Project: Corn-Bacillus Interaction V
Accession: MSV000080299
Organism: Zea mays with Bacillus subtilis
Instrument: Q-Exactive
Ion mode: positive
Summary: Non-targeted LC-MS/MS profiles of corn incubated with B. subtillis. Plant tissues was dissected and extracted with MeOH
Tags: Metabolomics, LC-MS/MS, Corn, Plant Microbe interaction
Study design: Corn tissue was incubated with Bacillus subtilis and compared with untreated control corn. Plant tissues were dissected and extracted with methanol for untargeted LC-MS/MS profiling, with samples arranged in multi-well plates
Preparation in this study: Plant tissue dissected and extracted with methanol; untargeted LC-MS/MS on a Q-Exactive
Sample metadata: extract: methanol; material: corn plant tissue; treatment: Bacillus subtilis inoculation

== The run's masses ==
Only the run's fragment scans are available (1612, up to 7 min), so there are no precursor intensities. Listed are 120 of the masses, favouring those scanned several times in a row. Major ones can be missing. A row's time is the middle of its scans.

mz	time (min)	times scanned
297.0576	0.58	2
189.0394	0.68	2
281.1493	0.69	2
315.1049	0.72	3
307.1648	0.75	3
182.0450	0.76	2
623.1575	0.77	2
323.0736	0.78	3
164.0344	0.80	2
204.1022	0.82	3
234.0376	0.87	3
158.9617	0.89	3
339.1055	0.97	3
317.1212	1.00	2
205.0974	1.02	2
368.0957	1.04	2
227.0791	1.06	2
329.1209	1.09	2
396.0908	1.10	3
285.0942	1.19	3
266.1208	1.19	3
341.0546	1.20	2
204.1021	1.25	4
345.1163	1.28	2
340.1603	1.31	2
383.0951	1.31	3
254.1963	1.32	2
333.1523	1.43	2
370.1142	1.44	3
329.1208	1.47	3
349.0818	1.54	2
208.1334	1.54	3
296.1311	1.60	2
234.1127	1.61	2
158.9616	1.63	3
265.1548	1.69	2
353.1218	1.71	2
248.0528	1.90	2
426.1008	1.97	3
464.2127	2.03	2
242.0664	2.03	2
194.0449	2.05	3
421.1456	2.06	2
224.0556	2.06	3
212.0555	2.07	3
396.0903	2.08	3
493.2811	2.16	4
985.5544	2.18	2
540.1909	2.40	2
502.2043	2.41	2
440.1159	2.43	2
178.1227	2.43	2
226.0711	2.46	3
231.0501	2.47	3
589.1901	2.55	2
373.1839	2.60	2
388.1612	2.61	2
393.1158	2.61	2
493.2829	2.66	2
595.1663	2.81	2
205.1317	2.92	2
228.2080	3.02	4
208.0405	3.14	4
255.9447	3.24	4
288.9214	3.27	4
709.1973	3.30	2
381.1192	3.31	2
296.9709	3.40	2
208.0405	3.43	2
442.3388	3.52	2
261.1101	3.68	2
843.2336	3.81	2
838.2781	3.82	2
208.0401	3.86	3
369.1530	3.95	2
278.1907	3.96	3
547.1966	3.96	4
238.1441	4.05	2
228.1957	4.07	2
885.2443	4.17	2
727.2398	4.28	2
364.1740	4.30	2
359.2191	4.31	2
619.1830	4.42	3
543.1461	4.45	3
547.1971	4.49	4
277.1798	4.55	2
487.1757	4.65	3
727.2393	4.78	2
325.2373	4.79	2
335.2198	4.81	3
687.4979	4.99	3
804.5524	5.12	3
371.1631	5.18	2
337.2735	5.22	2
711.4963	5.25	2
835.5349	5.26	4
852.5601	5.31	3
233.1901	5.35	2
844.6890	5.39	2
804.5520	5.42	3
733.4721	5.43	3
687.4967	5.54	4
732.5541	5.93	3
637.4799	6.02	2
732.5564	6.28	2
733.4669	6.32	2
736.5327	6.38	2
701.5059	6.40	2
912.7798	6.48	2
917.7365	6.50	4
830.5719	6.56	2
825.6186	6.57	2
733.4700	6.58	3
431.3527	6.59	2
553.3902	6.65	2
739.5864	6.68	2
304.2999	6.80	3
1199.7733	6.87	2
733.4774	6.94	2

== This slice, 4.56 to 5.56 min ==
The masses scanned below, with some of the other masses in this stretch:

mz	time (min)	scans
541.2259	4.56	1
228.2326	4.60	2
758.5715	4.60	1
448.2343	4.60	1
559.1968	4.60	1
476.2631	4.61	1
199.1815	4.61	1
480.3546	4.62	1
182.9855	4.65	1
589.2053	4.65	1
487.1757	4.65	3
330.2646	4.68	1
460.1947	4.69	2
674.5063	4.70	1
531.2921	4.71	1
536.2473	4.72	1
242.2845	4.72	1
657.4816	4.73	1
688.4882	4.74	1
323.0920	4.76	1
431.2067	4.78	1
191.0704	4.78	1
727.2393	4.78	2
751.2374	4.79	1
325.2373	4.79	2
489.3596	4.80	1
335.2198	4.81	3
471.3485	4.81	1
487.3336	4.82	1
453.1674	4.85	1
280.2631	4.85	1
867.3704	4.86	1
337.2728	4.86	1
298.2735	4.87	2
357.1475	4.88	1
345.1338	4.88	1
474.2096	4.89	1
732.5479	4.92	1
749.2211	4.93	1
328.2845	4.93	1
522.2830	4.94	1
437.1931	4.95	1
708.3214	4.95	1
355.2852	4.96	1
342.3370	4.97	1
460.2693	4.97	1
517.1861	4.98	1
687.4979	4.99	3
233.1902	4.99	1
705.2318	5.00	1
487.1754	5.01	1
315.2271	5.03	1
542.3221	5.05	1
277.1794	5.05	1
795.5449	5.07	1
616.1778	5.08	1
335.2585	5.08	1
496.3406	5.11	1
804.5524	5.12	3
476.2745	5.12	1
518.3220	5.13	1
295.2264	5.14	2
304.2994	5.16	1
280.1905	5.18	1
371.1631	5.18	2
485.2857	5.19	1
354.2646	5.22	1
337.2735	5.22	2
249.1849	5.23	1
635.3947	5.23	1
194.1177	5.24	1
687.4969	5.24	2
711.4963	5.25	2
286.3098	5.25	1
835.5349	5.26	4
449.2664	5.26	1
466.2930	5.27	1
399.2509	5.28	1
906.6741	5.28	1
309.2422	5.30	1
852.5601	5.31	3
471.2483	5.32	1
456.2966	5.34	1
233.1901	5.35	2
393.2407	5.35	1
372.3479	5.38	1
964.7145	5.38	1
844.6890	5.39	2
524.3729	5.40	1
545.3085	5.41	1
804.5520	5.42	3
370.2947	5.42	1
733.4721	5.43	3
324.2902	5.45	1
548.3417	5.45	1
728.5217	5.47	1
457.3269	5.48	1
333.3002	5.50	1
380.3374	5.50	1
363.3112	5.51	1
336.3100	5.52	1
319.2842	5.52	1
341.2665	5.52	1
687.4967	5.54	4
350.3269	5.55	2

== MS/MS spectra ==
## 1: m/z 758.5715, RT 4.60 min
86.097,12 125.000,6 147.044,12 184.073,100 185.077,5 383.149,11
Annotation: Level 3: PC 34:2 | C42H80NO8P | [M+H]+.
Peak assignments:
- 86.097: C5H12N+
- 125.000: C2H6O4P+
- 147.044: C9H7O2+
- 184.073: C5H15NO4P+

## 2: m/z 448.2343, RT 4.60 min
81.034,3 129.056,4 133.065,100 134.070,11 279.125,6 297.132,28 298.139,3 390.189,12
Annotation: C24H34NO7+; most likely C24H30O7 as [M+NH4]+. No structure assigned. Class: Benzene and substituted derivatives.
Peak assignments:
- 133.065: C9H9O+
- 297.132: C15H21O6+
- 390.189: C21H28NO6+

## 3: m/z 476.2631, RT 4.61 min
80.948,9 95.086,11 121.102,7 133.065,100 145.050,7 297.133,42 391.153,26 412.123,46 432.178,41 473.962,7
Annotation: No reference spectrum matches. No formula scored well. Small ions: 121.102 C9H13+, 95.086 C7H11+.

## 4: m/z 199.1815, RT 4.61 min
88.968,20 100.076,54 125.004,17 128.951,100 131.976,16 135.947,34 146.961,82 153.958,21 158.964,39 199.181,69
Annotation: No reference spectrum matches. No formula scored well.

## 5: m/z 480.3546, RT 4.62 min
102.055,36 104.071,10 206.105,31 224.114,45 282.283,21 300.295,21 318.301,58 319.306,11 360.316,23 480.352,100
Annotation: The ion is C24H50NO8+. This scan alone may not settle the call.

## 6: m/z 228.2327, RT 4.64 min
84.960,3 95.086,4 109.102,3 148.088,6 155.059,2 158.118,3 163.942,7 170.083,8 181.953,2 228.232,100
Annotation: Best ion formula, uncertain: C14H30NO+. This scan alone may not settle the call.

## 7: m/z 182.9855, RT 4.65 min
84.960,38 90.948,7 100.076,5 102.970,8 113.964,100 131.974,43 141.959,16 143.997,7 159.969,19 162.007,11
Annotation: Likely inorganic or metal-containing ion.

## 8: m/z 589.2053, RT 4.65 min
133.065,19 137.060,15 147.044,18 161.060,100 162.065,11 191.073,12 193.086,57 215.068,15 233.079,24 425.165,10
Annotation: Best ion formula, uncertain: C31H34NaO10+.
Peak assignments:
- 133.065: C9H9O+
- 137.060: C8H9O2+
- 147.044: C9H7O2+
- 161.060: C10H9O2+
- 193.086: C11H13O3+
- 215.068: C11H12NaO3+
- 233.079: C11H14NaO4+

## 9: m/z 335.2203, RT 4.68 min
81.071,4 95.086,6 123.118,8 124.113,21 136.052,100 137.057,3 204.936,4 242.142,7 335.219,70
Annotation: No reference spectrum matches. No formula scored well. Small ions: 124.113 C8H14N+, 95.086 C7H11+.

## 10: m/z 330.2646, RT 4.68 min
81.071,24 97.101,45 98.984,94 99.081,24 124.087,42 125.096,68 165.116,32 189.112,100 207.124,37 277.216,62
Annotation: C18H36NO4+; most likely C18H32O4 as [M+NH4]+. No structure assigned.
Peak assignments:
- 81.071: C6H9+
- 97.101: C7H13+
- 99.081: C6H11O+
- 125.096: C8H13O+
- 189.112: C9H17O4+
- 277.216: C18H29O2+

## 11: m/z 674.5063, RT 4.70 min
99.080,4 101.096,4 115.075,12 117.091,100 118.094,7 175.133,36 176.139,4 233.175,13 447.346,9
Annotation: Likely PPG (11), CC(O)COC(C)COC(C)COC(C)COC(C)COC(C)COC(C)COC(C)COC(C)COC(C)COC(C)CO (C33H68O12, [M+NH4]+). Class: Organooxygen compounds.
Peak assignments:
- 99.080: C6H11O+
- 115.075: C6H11O2+
- 117.091: C6H13O2+
- 175.133: C9H19O3+
- 233.175: C12H25O4+
Structure candidates for C33H68O12 [M+NH4]+, most likely first:
- 71% PPG (11), CC(O)COC(C)COC(C)COC(C)COC(C)COC(C)COC(C)COC(C)COC(C)COC(C)COC(C)CO
- 29% none of these

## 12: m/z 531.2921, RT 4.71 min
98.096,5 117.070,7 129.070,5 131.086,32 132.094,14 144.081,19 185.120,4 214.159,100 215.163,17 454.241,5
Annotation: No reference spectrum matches. No formula scored well. Small ions: 144.081 C10H10N+, 131.086 C10H11+, 117.070 C9H9+, 98.096 C6H12N+.

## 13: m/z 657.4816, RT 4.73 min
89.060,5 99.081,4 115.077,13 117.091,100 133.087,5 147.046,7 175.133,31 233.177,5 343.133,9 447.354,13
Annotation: Appears at about the same time as scan 11, and the two masses fit one molecule, C33H68O12, as [M+NH4]+ there and [M+H]+ here. Likely PPG (11), CC(O)COC(C)COC(C)COC(C)COC(C)COC(C)COC(C)COC(C)COC(C)COC(C)COC(C)CO (C33H68O12, [M+H]+). Class: Organooxygen compounds.
Peak assignments:
- 89.060: C4H9O2+
- 99.081: C6H11O+
- 117.091: C6H13O2+
- 133.087: C6H13O3+
- 175.133: C9H19O3+
Structure candidates for C33H68O12 [M+H]+, most likely first:
- 86% PPG (11), CC(O)COC(C)COC(C)COC(C)COC(C)COC(C)COC(C)COC(C)COC(C)COC(C)COC(C)CO
- 14% none of these

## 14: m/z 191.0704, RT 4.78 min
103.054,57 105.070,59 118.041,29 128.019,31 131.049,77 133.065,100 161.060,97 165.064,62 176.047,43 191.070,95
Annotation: The ion is C11H11O3+.
Peak assignments:
- 103.054: C8H7+
- 105.070: C8H9+
- 118.041: C8H6O+•
- 131.049: C9H7O+
- 133.065: C9H9O+
- 161.060: C10H9O2+
- 176.047: C10H8O3+•
- 191.070: C11H11O3+ (precursor)

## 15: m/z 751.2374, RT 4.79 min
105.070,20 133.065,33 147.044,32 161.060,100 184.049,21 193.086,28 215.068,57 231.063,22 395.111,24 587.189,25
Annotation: C40H40NaO13+; most likely C40H40O13 as [M+Na]+. No structure assigned.
Peak assignments:
- 105.070: C8H9+
- 133.065: C9H9O+
- 147.044: C9H7O2+
- 161.060: C10H9O2+
- 184.049: C10H9NaO2+•
- 193.086: C11H13O3+
- 215.068: C11H12NaO3+
- 231.063: C11H12NaO4+

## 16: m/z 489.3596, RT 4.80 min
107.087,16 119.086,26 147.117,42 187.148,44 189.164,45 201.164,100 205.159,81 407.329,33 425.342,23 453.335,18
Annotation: Tentative: euscaphic acid (C30H48O5, [M+H]+), CC1CCC2(C(=O)O)CCC3(C)C(=CCC4C5(C)CC(O)C(O)C(C)(C)C5CCC43C)C2C1(C)O, or a close isomer. Ambiguous: arjunic acid (CC1(C)CCC2(C(=O)O)CCC3(C)C(=CCC4C5(C)CC(O)C(O)C(C)(C)C5CCC43C)C2C1O) fits too.
Peak assignments:
- 119.086: C9H11+
- 147.117: C11H15+
- 187.148: C14H19+
- 189.164: C14H21+
- 201.164: C15H21+
- 205.159: C14H21O+
- 407.329: C29H43O+
- 425.342: C29H45O2+

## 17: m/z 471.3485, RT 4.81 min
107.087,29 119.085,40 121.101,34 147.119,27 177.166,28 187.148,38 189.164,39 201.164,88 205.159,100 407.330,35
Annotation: Comes out with scan 16, and the two masses fit one molecule, C30H48O5, as [M+H]+ there and [M+H-H2O]+ here. The ion is then C30H47O4+.
Peak assignments:
- 119.085: C9H11+
- 121.101: C9H13+
- 187.148: C14H19+
- 189.164: C14H21+
- 201.164: C15H21+
- 205.159: C14H21O+
- 407.330: C29H43O+

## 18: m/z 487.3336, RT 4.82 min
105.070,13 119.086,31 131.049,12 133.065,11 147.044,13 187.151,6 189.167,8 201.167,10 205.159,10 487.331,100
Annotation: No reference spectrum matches. No formula scored well. Small ions: 119.086 C9H11+, 105.070 C8H9+.

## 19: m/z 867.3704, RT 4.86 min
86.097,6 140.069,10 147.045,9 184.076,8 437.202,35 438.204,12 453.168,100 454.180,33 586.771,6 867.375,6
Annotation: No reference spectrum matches. No formula scored well. Small ions: 86.097 C5H12N+.

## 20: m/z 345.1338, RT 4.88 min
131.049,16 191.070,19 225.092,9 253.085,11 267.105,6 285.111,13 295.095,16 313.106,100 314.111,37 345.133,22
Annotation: The ion is C19H21O6+.
Peak assignments:
- 131.049: C9H7O+
- 191.070: C11H11O3+
- 225.092: C15H13O2+
- 253.085: C16H13O3+
- 285.111: C17H17O4+
- 295.095: C18H15O4+
- 313.106: C18H17O5+
- 345.133: C19H21O6+ (precursor)

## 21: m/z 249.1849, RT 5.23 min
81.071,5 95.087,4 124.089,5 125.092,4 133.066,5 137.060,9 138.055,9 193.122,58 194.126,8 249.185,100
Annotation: The ion is C16H25O2+. This scan alone may not settle the call.
Peak assignments:
- 81.071: C6H9+
- 137.060: C8H9O2+
- 193.122: C12H17O2+
- 249.185: C16H25O2+ (precursor)

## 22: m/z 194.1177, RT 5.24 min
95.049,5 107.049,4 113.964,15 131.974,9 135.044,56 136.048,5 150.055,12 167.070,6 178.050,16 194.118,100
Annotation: C11H16NO2+; most likely C11H15NO2 as [M+H]+. No structure assigned.
Peak assignments:
- 95.049: C6H7O+
- 107.049: C7H7O+
- 135.044: C8H7O2+
- 150.055: C8H8NO2+
- 194.118: C11H16NO2+ (precursor)

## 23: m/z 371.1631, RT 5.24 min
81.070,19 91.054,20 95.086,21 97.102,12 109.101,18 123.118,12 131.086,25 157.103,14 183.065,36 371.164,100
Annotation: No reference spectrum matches. No formula scored well. Small ions: 131.086 C10H11+, 109.101 C8H13+, 97.102 C7H13+, 95.086 C7H11+, 91.054 C7H7+, 81.070 C6H9+. Often a marker: 91.054 (benzyl or tropylium); isomers are possible.

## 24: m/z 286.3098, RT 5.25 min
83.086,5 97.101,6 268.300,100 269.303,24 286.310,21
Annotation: Tentatively 1-aminooctadecan-4-ol, CCCCCCCCCCCCCCC(O)CCCN or a related isomer (C18H39NO, [M+H]+).
Peak assignments:
- 83.086: C6H11+
- 97.101: C7H13+
- 268.300: C18H38N+
- 286.310: C18H40NO+ (precursor)

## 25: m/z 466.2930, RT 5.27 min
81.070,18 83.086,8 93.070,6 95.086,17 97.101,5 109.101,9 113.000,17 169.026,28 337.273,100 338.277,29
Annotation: Tentatively CCCCCC=CCC=CCCCCCCCC(=O)OCC(O)COP(=O)(O)OC or a related isomer (C22H41O7P, [M+NH4]+). Class: Glycerophospholipids.
Peak assignments:
- 81.070: C6H9+
- 83.086: C6H11+
- 93.070: C7H9+
- 95.086: C7H11+
- 97.101: C7H13+
- 109.101: C8H13+
- 113.000: CH6O4P+
- 169.026: C4H10O5P+
- 337.273: C21H37O3+

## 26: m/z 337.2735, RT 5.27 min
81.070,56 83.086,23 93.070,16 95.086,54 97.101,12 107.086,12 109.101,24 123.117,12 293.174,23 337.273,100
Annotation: Tentatively the lipid MG 18:2 (C21H38O4, [M+H-H2O]+).
Peak assignments:
- 81.070: C6H9+
- 83.086: C6H11+
- 93.070: C7H9+
- 95.086: C7H11+
- 97.101: C7H13+
- 107.086: C8H11+
- 109.101: C8H13+
- 123.117: C9H15+
- 337.273: C21H37O3+ (precursor)

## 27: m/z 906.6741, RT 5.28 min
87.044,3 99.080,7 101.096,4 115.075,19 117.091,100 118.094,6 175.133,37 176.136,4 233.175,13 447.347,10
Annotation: Likely CC(O)COC(C)COC(C)COC(C)COC(C)COC(C)COC(C)COC(C)COC(C)COC(C)COC(C)COC(C)COC(C)COC(C)COC(C)CO (C45H92O16, [M+NH4]+). Class: Organooxygen compounds.
Peak assignments:
- 99.080: C6H11O+
- 101.096: C6H13O+
- 115.075: C6H11O2+
- 117.091: C6H13O2+
- 175.133: C9H19O3+
- 233.175: C12H25O4+
- 447.347: C28H47O4+
Structure candidates for C45H92O16 [M+NH4]+, most likely first:
- 77% CC(O)COC(C)COC(C)COC(C)COC(C)COC(C)COC(C)COC(C)COC(C)COC(C)COC(C)COC(C)COC(C)COC(C)COC(C)CO
- 23% none of these

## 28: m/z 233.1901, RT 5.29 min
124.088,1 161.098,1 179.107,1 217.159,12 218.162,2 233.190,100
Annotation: C16H25O+; most likely C16H24O as [M+H]+. No structure assigned.
Peak assignments:
- 217.159: C15H21O+
- 233.190: C16H25O+ (precursor)
Structure candidates for C16H24O [M+H]+, most likely first:
- 11% 1-(3,5-ditert-butylphenyl)ethanone, CC(=O)c1cc(C(C)(C)C)cc(C(C)(C)C)c1
- 4% p-Octylacetophenone, CCCCCCCCc1ccc(C(C)=O)cc1
- 85% none of these

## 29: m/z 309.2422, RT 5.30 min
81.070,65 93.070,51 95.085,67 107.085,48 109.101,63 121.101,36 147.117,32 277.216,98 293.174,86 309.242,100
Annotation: Probably FA 18:3;O methyl ester, C19H32O3, as [M+H]+.
Peak assignments:
- 81.070: C6H9+
- 93.070: C7H9+
- 95.085: C7H11+
- 107.085: C8H11+
- 109.101: C8H13+
- 121.101: C9H13+
- 147.117: C11H15+
- 277.216: C18H29O2+
- 309.242: C19H33O3+ (precursor)

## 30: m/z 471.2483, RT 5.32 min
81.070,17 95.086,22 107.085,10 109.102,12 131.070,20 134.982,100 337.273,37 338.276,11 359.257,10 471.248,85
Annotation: Elutes with scan 25, and together they fit one molecule, C22H41O7P, as [M+NH4]+ there and [M+Na]+ here. Tentatively CCCCCC=CCC=CCCCCCCCC(=O)OCC(O)COP(=O)(O)OC or a related isomer (C22H41O7P, [M+Na]+). Class: Glycerophospholipids. This scan alone may not settle the call.
Peak assignments:
- 81.070: C6H9+
- 95.086: C7H11+
- 107.085: C8H11+
- 109.102: C8H13+
- 131.070: C6H11O3+
- 134.982: CH5NaO4P+
- 359.257: C21H36NaO3+
- 471.248: C22H41NaO7P+ (precursor)
Structure candidates for C22H41O7P [M+Na]+, most likely first:
- 35% CCCCCC=CCC=CCCCCCCCC(=O)OCC(O)COP(=O)(O)OC
- 5% CCCCCC=CCC=CCCCCCCCC(=O)OC(CO)COP(=O)(O)OC (in silico)
- 60% none of these

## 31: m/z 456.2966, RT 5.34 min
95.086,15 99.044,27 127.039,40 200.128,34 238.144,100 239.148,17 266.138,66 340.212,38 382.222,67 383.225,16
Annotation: Best ion formula, uncertain: C24H42NO7+.
Peak assignments:
- 95.086: C7H11+
- 99.044: C5H7O2+
- 127.039: C6H7O3+
- 200.128: C10H18NO3+
- 238.144: C13H20NO3+
- 266.138: C14H20NO4+
- 340.212: C18H30NO5+
- 382.222: C20H32NO6+

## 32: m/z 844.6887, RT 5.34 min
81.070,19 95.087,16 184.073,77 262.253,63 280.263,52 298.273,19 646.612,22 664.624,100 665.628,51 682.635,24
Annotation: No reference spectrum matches. No formula scored well. Neutral losses: C6H10O5 to 682.635, C6H12O6 to 664.624. Small ions: 95.087 C7H11+, 81.070 C6H9+.

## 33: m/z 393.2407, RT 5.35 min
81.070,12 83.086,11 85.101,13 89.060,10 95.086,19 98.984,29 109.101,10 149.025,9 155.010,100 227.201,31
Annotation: The ion is C19H38O6P+.
Peak assignments:
- 81.070: C6H9+
- 83.086: C6H11+
- 85.101: C6H13+
- 89.060: C4H9O2+
- 95.086: C7H11+
- 98.984: H4O4P+
- 109.101: C8H13+
- 155.010: C3H8O5P+
- 227.201: C14H27O2+

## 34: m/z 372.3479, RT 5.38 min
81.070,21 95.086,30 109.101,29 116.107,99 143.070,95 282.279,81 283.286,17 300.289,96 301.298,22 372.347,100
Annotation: C22H46NO3+; most likely C22H45NO3 as [M+H]+. No structure assigned.
Peak assignments:
- 81.070: C6H9+
- 95.086: C7H11+
- 109.101: C8H13+
- 116.107: C6H14NO+
- 143.070: C7H11O3+
- 282.279: C18H36NO+
- 300.289: C18H38NO2+
- 372.347: C22H46NO3+ (precursor)

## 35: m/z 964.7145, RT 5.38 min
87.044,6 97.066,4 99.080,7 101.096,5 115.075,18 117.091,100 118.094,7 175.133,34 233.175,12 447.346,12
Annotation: Likely CC(O)COC(C)COC(C)COC(C)COC(C)COC(C)COC(C)COC(C)COC(C)COC(C)COC(C)COC(C)COC(C)COC(C)COC(C)COC(C)CO (C48H98O17, [M+NH4]+). Class: Organooxygen compounds.
Peak assignments:
- 87.044: C4H7O2+
- 97.066: C6H9O+
- 99.080: C6H11O+
- 101.096: C6H13O+
- 115.075: C6H11O2+
- 117.091: C6H13O2+
- 175.133: C9H19O3+
- 233.175: C12H25O4+
- 447.346: C28H47O4+
Structure candidates for C48H98O17 [M+NH4]+, most likely first:
- 75% CC(O)COC(C)COC(C)COC(C)COC(C)COC(C)COC(C)COC(C)COC(C)COC(C)COC(C)COC(C)COC(C)COC(C)COC(C)COC(C)CO
- 25% none of these

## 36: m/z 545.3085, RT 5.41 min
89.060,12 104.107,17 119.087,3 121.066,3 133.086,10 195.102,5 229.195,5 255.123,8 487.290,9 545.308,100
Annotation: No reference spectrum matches. No formula scored well. Small ions: 104.107 C5H14NO+, 89.060 C4H9O2+. Often a marker: 104.107 (choline), 89.060 (polyethylene glycol unit); isomers are possible.

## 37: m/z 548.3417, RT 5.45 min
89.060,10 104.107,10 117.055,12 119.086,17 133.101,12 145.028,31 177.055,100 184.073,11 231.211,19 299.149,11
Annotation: Best ion formula, uncertain: C27H50NO10+.
Peak assignments:
- 89.060: C4H9O2+
- 104.107: C5H14NO+
- 117.055: C5H9O3+
- 119.086: C9H11+
- 133.101: C10H13+
- 145.028: C9H5O2+
- 177.055: C10H9O3+
- 231.211: C17H27+
- 299.149: C15H23O6+

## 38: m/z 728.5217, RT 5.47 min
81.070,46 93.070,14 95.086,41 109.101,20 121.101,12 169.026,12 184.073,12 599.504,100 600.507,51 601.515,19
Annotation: [M+NH4]+ of C40H71O8P; probably CCCCCC=CCC=CCCCCCCCC(=O)OCC(COP(=O)(O)OC)OC(=O)CCCCCCCC=CCC=CCCCCC or a near isomer.
Peak assignments:
- 81.070: C6H9+
- 93.070: C7H9+
- 95.086: C7H11+
- 109.101: C8H13+
- 121.101: C9H13+
- 169.026: C4H10O5P+
- 184.073: C5H15NO4P+
- 599.504: C39H67O4+

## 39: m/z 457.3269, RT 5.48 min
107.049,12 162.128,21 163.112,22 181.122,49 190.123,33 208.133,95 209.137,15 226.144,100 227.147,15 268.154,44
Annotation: Best ion formula, uncertain: C24H45N2O6+. Another ion of the same compound would help confirm this.
Peak assignments:
- 107.049: C7H7O+
- 162.128: C11H16N+
- 163.112: C11H15O+
- 181.122: C11H17O2+
- 190.123: C12H16NO+
- 208.133: C12H18NO2+
- 226.144: C12H20NO3+
- 268.154: C14H22NO4+

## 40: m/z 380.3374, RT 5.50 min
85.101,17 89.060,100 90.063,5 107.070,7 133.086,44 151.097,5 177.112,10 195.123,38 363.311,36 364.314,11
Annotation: [M+NH4]+ of C20H42O5; probably 3,6,9,12-Tetraoxatetracosan-1-ol, CCCCCCCCCCCCOCCOCCOCCOCCO or a near isomer. Class: Organooxygen compounds.
Peak assignments:
- 85.101: C6H13+
- 107.070: C4H11O3+
- 151.097: C6H15O4+
- 195.123: C8H19O5+
- 363.311: C20H43O5+

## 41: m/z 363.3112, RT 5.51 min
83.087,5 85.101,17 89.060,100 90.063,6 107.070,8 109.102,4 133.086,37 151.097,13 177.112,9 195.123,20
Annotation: Elutes with scan 40, and together they fit one molecule, C20H42O5, as [M+NH4]+ there and [M+H]+ here. Tentatively 3,6,9,12-Tetraoxatetracosan-1-ol, CCCCCCCCCCCCOCCOCCOCCOCCO or a related isomer (C20H42O5, [M+H]+). Class: Organooxygen compounds.
Peak assignments:
- 83.087: C6H11+
- 85.101: C6H13+
- 107.070: C4H11O3+
- 151.097: C6H15O4+
- 195.123: C8H19O5+
Structure candidates for C20H42O5 [M+H]+, most likely first:
- 30% 3,6,9,12-Tetraoxatetracosan-1-ol, CCCCCCCCCCCCOCCOCCOCCOCCO
- 3% 2-[2-[2-[2-(3-methylundecoxy)ethoxy]ethoxy]ethoxy]ethanol, CCCCCCCCC(C)CCOCCOCCOCCOCCO
- 67% none of these

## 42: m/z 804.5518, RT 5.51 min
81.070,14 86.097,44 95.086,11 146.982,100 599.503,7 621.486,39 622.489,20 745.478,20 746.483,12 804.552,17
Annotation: Tentatively the lipid PC 36:4 (C44H80NO8P, [M+Na]+).
Peak assignments:
- 81.070: C6H9+
- 86.097: C5H12N+
- 95.086: C7H11+
- 146.982: C2H5NaO4P+
- 745.478: C41H71NaO8P+
- 746.483: C41H72NaO8P+•
- 804.552: C44H80NNaO8P+ (precursor)

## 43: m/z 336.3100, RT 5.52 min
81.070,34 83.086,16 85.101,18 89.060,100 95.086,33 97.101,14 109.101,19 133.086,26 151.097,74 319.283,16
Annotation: [M+NH4]+ of C18H38O4; probably Triethylene Glycol Monododecyl Ether, CCCCCCCCCCCCOCCOCCOCCO or a near isomer.
Peak assignments:
- 81.070: C6H9+
- 83.086: C6H11+
- 85.101: C6H13+
- 95.086: C7H11+
- 97.101: C7H13+
- 109.101: C8H13+
- 151.097: C6H15O4+
- 319.283: C18H39O4+

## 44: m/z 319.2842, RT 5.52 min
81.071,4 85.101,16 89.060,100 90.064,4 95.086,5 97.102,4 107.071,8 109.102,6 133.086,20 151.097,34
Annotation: Elutes with scan 43, and the two masses fit one molecule, C18H38O4, as [M+NH4]+ there and [M+H]+ here. Formula C18H38O4, ion [M+H]+. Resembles Triethylene Glycol Monododecyl Ether (CCCCCCCCCCCCOCCOCCOCCO) but not peak for peak; possibly an isomer. Branching and double-bond position are not determined by this spectrum.
Peak assignments:
- 85.101: C6H13+
- 97.102: C7H13+
- 151.097: C6H15O4+

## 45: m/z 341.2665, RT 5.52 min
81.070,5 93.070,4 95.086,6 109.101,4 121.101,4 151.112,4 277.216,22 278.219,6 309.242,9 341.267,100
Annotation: Elutes with scan 43, and together they fit one molecule, C18H38O4, as [M+NH4]+ there and [M+Na]+ here. The ion is then C18H38NaO4+.
Peak assignments:
- 81.070: C6H9+
- 93.070: C7H9+
- 95.086: C7H11+
- 109.101: C8H13+
- 121.101: C9H13+
- 151.112: C10H15O+
- 341.267: C18H38NaO4+ (precursor)

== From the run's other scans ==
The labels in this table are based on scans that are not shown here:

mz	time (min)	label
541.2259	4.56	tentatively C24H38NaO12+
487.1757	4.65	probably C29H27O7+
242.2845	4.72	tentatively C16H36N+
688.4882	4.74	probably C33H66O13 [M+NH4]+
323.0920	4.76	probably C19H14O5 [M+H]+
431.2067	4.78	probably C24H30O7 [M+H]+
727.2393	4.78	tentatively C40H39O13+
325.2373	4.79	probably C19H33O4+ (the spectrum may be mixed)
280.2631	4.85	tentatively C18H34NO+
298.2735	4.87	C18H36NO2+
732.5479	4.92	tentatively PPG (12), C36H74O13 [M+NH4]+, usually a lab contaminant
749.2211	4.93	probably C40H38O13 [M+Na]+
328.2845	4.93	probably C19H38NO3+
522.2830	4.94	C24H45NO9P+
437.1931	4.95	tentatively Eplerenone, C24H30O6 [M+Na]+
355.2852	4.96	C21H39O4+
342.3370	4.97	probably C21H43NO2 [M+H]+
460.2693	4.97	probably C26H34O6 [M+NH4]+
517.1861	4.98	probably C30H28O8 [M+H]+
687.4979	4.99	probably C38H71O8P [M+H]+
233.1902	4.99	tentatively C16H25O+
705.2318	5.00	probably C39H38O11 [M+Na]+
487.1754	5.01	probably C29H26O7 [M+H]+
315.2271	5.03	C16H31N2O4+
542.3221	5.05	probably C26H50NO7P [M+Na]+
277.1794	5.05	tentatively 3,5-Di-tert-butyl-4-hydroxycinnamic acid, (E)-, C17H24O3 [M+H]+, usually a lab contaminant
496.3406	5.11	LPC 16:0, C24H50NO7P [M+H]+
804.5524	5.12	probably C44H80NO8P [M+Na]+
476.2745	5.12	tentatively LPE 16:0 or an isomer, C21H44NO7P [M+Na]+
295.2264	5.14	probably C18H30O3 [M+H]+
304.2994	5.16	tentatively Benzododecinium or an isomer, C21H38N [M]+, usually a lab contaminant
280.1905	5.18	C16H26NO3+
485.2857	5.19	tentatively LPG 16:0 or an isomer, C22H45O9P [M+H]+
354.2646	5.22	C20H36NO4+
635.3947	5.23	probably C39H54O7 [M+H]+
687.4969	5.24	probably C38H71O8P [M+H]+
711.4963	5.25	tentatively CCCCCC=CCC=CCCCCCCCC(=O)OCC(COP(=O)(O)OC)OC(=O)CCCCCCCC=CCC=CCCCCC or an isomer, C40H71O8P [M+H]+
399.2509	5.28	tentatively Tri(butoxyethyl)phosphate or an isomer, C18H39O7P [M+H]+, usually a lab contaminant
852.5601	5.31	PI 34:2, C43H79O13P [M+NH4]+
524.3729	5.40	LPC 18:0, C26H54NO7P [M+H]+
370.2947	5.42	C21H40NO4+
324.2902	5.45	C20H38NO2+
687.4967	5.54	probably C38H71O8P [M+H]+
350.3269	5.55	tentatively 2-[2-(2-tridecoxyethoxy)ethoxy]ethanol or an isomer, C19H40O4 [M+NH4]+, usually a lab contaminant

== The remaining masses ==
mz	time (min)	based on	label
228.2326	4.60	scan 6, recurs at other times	tentatively C14H30NO+ (perhaps background, or a peak's tail)
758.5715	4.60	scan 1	PC 34:2, C42H80NO8P [M+H]+
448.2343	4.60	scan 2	probably C24H30O7 [M+NH4]+
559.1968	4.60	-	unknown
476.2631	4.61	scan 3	unknown
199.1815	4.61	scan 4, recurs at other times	unknown (perhaps background, or a peak's tail)
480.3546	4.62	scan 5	probably C24H50NO8+
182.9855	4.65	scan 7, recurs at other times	probably an inorganic or metal-containing ion (perhaps background, or a peak's tail)
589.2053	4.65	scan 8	tentatively C31H34NaO10+
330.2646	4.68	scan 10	probably C18H32O4 [M+NH4]+
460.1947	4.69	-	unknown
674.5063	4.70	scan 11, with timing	probably [M+NH4]+ of the molecule that gives 657.4816 (likely PPG (11)), usually a lab contaminant
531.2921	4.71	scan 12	unknown
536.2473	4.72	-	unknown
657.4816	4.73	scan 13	likely PPG (11), C33H68O12 [M+H]+, usually a lab contaminant
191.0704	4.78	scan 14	C11H11O3+
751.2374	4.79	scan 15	probably C40H40O13 [M+Na]+
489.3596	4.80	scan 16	tentatively euscaphic acid or an isomer, C30H48O5 [M+H]+
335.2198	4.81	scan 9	unknown
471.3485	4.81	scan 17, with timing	probably [M+H-H2O]+ of the molecule that gives 489.3596 (tentatively euscaphic acid or an isomer)
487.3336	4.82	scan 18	unknown
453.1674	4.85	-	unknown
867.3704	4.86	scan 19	unknown
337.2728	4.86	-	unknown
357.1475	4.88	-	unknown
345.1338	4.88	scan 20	C19H21O6+
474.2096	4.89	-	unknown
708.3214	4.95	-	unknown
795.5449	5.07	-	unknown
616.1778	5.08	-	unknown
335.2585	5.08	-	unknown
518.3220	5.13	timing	probably [M+Na]+ of the molecule that gives 496.3406 (LPC 16:0)
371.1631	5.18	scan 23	unknown
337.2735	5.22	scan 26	tentatively MG 18:2, C21H38O4 [M+H-H2O]+
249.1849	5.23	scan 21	probably C16H25O2+
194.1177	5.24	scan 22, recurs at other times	probably C11H15NO2 [M+H]+ (perhaps background, or a peak's tail)
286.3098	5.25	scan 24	tentatively 1-aminooctadecan-4-ol or an isomer, C18H39NO [M+H]+
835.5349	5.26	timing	probably [M+H]+ of the molecule that gives 852.5601 (PI 34:2)
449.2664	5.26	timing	probably [M+H]+ of the molecule that gives 466.2930 (tentatively CCCCCC=CCC=CCCCCCCCC(=O)OCC(O)COP(=O)(O)OC or an isomer)
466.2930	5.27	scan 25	tentatively CCCCCC=CCC=CCCCCCCCC(=O)OCC(O)COP(=O)(O)OC or an isomer, C22H41O7P [M+NH4]+
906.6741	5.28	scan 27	likely CC(O)COC(C)COC(C)COC(C)COC(C)COC(C)COC(C)COC(C)COC(C)COC(C)COC(C)COC(C)COC(C)COC(C)COC(C)CO, C45H92O16 [M+NH4]+, usually a lab contaminant
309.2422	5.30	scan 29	likely FA 18:3;O methyl ester, C19H32O3 [M+H]+
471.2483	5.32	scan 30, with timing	probably [M+Na]+ of the molecule that gives 466.2930 (tentatively CCCCCC=CCC=CCCCCCCCC(=O)OCC(O)COP(=O)(O)OC or an isomer)
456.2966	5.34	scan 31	tentatively C24H42NO7+
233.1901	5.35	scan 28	probably C16H24O [M+H]+
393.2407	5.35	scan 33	C19H38O6P+
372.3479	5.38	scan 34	probably C22H45NO3 [M+H]+
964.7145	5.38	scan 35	likely CC(O)COC(C)COC(C)COC(C)COC(C)COC(C)COC(C)COC(C)COC(C)COC(C)COC(C)COC(C)COC(C)COC(C)COC(C)COC(C)CO, C48H98O17 [M+NH4]+, usually a lab contaminant
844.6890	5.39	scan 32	unknown
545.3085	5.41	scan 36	unknown
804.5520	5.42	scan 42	tentatively PC 36:4, C44H80NO8P [M+Na]+
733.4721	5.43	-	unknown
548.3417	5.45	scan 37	tentatively C27H50NO10+
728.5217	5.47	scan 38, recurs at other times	likely CCCCCC=CCC=CCCCCCCCC(=O)OCC(COP(=O)(O)OC)OC(=O)CCCCCCCC=CCC=CCCCCC or an isomer, C40H71O8P [M+NH4]+ (perhaps background, or a peak's tail)
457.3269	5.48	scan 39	tentatively C24H45N2O6+
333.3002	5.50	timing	probably [M+H]+ of the molecule that gives 350.3269 (tentatively 2-[2-(2-tridecoxyethoxy)ethoxy]ethanol or an isomer), usually a lab contaminant
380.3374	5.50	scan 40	likely 3,6,9,12-Tetraoxatetracosan-1-ol or an isomer, C20H42O5 [M+NH4]+, usually a lab contaminant
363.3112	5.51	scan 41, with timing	probably [M+H]+ of the molecule that gives 380.3374 (likely 3,6,9,12-Tetraoxatetracosan-1-ol or an isomer), usually a lab contaminant
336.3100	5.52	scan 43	likely Triethylene Glycol Monododecyl Ether or an isomer, C18H38O4 [M+NH4]+, usually a lab contaminant
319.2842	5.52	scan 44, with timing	probably [M+H]+ of the molecule that gives 336.3100 (likely Triethylene Glycol Monododecyl Ether or an isomer), usually a lab contaminant
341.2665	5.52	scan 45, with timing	probably [M+Na]+ of the molecule that gives 336.3100 (likely Triethylene Glycol Monododecyl Ether or an isomer), usually a lab contaminant

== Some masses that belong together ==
- At 4.73 min, 2 masses probably come from one molecule, likely PPG (11) (C33H68O12), usually a lab contaminant: 657.4816 [M+H]+ and 674.5063 [M+NH4]+.
- At 4.80 min, 2 masses probably come from one molecule, tentatively euscaphic acid or an isomer (C30H48O5): 489.3596 [M+H]+ and 471.3485 [M+H-H2O]+.
- At 5.11 min, 2 masses probably come from one molecule, LPC 16:0 (C24H50NO7P): 496.3406 [M+H]+ and 518.3220 [M+Na]+.
- At 5.27 min, 3 masses probably come from one molecule, tentatively CCCCCC=CCC=CCCCCCCCC(=O)OCC(O)COP(=O)(O)OC or an isomer (C22H41O7P): 466.2930 [M+NH4]+, 449.2664 [M+H]+ and 471.2483 [M+Na]+.
- At 5.31 min, 2 masses probably come from one molecule, PI 34:2 (C43H79O13P): 852.5601 [M+NH4]+ and 835.5349 [M+H]+.
- At 5.50 min, 2 masses probably come from one molecule, likely 3,6,9,12-Tetraoxatetracosan-1-ol or an isomer (C20H42O5), usually a lab contaminant: 380.3374 [M+NH4]+ and 363.3112 [M+H]+.
- At 5.52 min, 3 masses probably come from one molecule, likely Triethylene Glycol Monododecyl Ether or an isomer (C18H38O4), usually a lab contaminant: 336.3100 [M+NH4]+, 319.2842 [M+H]+ and 341.2665 [M+Na]+.
- At 5.55 min, 2 masses probably come from one molecule, tentatively 2-[2-(2-tridecoxyethoxy)ethoxy]ethanol or an isomer (C19H40O4), usually a lab contaminant: 350.3269 [M+NH4]+ and 333.3002 [M+H]+.